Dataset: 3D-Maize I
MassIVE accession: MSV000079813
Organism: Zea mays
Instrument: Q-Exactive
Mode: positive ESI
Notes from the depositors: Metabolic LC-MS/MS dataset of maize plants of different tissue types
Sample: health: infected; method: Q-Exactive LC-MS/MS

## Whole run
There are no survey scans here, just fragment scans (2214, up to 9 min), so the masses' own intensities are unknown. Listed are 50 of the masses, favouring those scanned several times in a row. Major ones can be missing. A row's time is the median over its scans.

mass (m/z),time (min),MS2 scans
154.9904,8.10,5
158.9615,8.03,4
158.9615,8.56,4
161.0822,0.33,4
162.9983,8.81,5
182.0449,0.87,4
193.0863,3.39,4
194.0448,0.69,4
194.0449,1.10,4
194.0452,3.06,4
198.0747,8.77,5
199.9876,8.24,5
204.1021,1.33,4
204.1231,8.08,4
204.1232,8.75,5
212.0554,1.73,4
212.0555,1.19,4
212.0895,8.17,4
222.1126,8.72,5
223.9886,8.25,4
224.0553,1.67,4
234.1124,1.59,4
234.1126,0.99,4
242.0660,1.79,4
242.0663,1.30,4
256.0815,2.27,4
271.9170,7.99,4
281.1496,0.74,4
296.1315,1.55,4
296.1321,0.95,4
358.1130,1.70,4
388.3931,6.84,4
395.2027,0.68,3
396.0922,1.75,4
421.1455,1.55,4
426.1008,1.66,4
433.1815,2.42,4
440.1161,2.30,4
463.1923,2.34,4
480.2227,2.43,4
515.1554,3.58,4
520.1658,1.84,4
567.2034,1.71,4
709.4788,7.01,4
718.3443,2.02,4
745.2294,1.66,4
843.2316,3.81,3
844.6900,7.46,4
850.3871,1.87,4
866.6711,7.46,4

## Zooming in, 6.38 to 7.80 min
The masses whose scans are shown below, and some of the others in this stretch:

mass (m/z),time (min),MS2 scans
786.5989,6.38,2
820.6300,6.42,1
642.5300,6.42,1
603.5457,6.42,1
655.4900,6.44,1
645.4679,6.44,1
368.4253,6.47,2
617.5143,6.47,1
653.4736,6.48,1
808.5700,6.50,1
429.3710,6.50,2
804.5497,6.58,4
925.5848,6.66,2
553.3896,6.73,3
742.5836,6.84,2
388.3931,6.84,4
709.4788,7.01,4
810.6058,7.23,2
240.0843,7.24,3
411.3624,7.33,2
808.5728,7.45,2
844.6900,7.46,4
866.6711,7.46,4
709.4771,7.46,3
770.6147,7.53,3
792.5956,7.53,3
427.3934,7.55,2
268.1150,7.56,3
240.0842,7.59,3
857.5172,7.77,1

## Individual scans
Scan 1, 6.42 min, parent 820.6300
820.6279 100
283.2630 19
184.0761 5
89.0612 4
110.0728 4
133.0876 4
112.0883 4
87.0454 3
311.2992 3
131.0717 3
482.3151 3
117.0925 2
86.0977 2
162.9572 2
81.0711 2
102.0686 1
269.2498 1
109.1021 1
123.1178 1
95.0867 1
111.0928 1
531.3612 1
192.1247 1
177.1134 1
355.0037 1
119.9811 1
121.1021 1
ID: Probably HexCer 40:2;O3, C46H87NO9, as [M+Na]+. Another ion of the same compound would help confirm this. Confidence 0.84.
Fragment ions:
- 95.0867 = C7H11+
- 109.1021 = C8H13+
- 121.1021 = C9H13+
- 123.1178 = C9H15+
- 184.0761 = C12H10NO+
- 283.2630 = C18H35O2+
- 820.6279 = C46H87NNaO9+ (precursor)

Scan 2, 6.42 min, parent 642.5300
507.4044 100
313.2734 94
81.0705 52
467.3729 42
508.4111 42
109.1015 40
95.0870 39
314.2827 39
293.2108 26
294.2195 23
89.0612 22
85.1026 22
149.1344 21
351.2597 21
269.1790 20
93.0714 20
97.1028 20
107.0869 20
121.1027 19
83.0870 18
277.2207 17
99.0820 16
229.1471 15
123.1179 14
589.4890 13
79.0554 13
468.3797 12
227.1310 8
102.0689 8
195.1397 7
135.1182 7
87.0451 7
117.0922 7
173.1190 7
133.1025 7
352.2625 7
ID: Small ions: 109.1015 C8H13+, 81.0705 C6H9+.

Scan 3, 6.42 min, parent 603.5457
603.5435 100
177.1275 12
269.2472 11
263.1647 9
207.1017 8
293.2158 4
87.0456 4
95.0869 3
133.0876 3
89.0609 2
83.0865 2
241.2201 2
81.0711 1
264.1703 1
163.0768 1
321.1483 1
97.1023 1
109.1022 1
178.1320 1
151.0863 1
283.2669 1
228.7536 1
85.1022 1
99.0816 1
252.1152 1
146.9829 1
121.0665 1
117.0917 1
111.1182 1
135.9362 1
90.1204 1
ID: Best ion formula, uncertain: C36H72N2NaO3+. Another ion of the same compound would help confirm this.

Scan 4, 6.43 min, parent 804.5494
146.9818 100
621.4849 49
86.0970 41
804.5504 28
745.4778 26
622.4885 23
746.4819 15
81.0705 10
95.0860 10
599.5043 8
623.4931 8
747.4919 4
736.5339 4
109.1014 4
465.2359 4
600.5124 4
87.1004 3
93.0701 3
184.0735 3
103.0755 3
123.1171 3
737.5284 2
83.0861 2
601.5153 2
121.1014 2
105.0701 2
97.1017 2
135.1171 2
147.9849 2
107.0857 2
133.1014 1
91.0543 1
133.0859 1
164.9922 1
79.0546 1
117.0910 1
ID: Tentatively the lipid PC 36:4 (C44H80NO8P, [M+Na]+). Confidence 0.59.
Fragment ions:
- 81.0705 = C6H9+
- 86.0970 = C5H12N+
- 95.0860 = C7H11+
- 109.1014 = C8H13+
- 146.9818 = C2H5NaO4P+
- 745.4778 = C41H71NaO8P+ (C3H9N lost)
- 747.4919 = C41H73NaO8P+ (C3H7N lost)
- 804.5504 = C44H80NNaO8P+ (precursor)

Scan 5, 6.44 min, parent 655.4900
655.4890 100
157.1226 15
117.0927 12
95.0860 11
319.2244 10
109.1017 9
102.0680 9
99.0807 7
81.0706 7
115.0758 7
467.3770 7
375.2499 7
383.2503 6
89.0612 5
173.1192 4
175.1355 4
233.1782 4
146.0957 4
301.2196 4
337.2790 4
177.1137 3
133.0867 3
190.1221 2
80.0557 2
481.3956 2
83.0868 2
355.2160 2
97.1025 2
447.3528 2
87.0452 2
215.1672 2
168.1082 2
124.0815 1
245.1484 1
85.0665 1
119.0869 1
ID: Best ion formula, uncertain: C39H68NaO6+. Confidence 0.51.
Fragment ions:
- 81.0706 = C6H9+
- 87.0452 = C4H7O2+
- 95.0860 = C7H11+
- 99.0807 = C6H11O+
- 109.1017 = C8H13+
- 115.0758 = C6H11O2+
- 157.1226 = C9H17O2+
- 319.2244 = C18H32NaO3+
- 375.2499 = C21H36NaO4+
- 655.4890 = C39H68NaO6+ (precursor)

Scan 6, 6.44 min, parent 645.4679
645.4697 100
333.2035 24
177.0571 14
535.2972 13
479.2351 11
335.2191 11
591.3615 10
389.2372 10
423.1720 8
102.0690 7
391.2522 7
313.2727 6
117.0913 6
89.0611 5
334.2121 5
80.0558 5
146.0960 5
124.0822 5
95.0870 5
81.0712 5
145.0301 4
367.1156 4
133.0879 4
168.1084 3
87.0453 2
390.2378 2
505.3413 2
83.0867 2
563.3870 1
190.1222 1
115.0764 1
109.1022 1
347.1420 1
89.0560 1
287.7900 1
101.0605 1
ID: Best ion formula, uncertain: C37H66NaO7+. A better scan would help confirm this.

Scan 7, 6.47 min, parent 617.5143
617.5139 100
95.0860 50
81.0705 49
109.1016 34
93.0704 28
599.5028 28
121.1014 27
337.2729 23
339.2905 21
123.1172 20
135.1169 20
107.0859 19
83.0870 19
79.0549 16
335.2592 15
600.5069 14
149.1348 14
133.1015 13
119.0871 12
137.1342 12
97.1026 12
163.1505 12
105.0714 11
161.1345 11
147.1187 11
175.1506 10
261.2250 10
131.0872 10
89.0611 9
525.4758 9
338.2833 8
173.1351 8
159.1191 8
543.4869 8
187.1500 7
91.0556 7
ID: Best ion formula, uncertain: C39H69O5+. Confidence 0.70.
Fragment ions:
- 79.0549 = C6H7+
- 81.0705 = C6H9+
- 93.0704 = C7H9+
- 95.0860 = C7H11+
- 107.0859 = C8H11+
- 109.1016 = C8H13+
- 121.1014 = C9H13+
- 123.1172 = C9H15+
- 133.1015 = C10H13+
- 135.1169 = C10H15+
- 335.2592 = C21H35O3+
- 339.2905 = C21H39O3+
- 599.5028 = C39H67O4+ (H2O lost)
- 617.5139 = C39H69O5+ (precursor)

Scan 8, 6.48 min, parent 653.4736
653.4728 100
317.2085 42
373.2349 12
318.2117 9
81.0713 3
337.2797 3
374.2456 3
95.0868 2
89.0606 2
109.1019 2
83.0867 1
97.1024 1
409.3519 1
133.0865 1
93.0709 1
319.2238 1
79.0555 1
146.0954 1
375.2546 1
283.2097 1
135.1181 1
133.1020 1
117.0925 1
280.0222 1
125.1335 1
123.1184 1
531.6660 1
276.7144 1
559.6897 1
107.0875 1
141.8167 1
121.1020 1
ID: Ion C39H66NaO6+, likely [M+Na]+ of C39H66O6; structure open. Confidence 0.75.
Fragment ions:
- 317.2085 = C18H30NaO3+
- 373.2349 = C21H34NaO4+
- 653.4728 = C39H66NaO6+ (precursor)

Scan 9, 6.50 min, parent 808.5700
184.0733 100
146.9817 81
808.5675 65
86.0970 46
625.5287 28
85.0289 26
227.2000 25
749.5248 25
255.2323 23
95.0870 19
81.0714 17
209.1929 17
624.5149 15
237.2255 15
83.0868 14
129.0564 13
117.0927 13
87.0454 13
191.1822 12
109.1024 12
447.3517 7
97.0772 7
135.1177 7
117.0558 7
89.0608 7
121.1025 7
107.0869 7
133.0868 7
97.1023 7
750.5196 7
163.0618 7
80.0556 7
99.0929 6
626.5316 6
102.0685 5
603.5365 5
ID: Ion C42H83NO11P+, likely [M+H]+ of C42H82NO11P; structure open. Confidence 0.81. Class: Glycerophospholipids.
Fragment ions:
- 85.0289 = C4H5O2+
- 86.0970 = C5H12N+
- 97.1023 = C7H13+
- 109.1024 = C8H13+
- 117.0558 = C5H9O3+
- 135.1177 = C10H15+
- 184.0733 = C5H15NO4P+
- 255.2323 = C16H31O2+
- 603.5365 = C39H71O4+
- 624.5149 = C37H71NO4P+
- 808.5675 = C42H83NO11P+ (precursor)
Ranked candidates:
- CCCCCCCCCCCCCCCC(=O)OCC(COP(=O)([O-])OCC[N+](C)(C)C)OC(=O)CCCCCCCC1OOC(CCCCCCCC)O1 as [M+H]+ (0.38)
- CCCCCCCCCCCCCCCC(=O)OCC(COP(=O)(O)OCC[N+](C)(C)C)OC(=O)CCCCCCCC1OOOC1CCCCCCCC as [M]+ (0.05)
- other (0.57)

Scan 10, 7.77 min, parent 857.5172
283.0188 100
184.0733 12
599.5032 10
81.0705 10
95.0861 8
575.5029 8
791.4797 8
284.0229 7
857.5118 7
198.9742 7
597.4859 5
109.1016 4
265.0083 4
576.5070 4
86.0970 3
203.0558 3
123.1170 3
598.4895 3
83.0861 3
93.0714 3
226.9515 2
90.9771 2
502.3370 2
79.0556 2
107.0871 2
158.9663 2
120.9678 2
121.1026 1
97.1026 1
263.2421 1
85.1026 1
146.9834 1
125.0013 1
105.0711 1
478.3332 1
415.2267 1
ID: Ion C43H79NaO13P+, likely [M+Na]+ of C43H79O13P; structure open. Confidence 0.93. Class: Glycerophospholipids.
Fragment ions:
- 81.0705 = C6H9+
- 95.0861 = C7H11+
- 109.1016 = C8H13+
- 265.0083 = C6H11NaO8P+
- 283.0188 = C6H13NaO9P+
- 857.5118 = C43H79NaO13P+ (precursor)

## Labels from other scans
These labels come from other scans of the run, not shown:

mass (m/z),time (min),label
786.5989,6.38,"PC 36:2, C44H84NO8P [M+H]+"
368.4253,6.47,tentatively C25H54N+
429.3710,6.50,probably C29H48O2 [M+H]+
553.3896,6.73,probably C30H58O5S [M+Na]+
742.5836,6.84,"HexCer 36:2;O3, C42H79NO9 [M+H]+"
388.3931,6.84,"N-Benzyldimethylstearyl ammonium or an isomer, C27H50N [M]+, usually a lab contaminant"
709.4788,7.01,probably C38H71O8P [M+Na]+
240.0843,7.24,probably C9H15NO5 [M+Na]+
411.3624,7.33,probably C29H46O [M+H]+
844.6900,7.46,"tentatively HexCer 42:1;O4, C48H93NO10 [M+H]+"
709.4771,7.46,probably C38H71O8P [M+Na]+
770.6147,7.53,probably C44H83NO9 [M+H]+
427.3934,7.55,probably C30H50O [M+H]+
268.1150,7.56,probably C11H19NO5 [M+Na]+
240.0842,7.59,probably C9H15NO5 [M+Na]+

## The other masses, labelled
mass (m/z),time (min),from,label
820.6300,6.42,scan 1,"likely HexCer 40:2;O3, C46H87NO9 [M+Na]+"
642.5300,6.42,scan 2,no label
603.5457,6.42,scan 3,tentatively C36H72N2NaO3+
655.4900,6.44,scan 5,tentatively C39H68NaO6+
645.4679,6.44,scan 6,tentatively C37H66NaO7+
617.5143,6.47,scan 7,tentatively C39H69O5+
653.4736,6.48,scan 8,probably C39H66O6 [M+Na]+
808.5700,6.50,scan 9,probably C42H82NO11P [M+H]+
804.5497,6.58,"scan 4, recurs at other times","tentatively PC 36:4, C44H80NO8P [M+Na]+ (perhaps background, or a peak's tail)"
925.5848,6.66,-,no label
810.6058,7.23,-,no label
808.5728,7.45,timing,probably [M+K]+ of the molecule that gives 770.6147 (C44H83NO9)
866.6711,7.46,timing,probably [M+Na]+ of the molecule that gives 844.6900 (tentatively HexCer 42:1;O4)
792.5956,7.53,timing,probably [M+Na]+ of the molecule that gives 770.6147 (C44H83NO9)
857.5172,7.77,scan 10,probably C43H79O13P [M+Na]+

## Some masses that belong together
- At 7.46 min, 2 masses probably come from one molecule, tentatively HexCer 42:1;O4 (C48H93NO10): 844.6900 [M+H]+ and 866.6711 [M+Na]+.
- At 7.53 min, 3 masses probably come from one molecule, C44H83NO9: 770.6147 [M+H]+, 792.5956 [M+Na]+ and 808.5728 [M+K]+.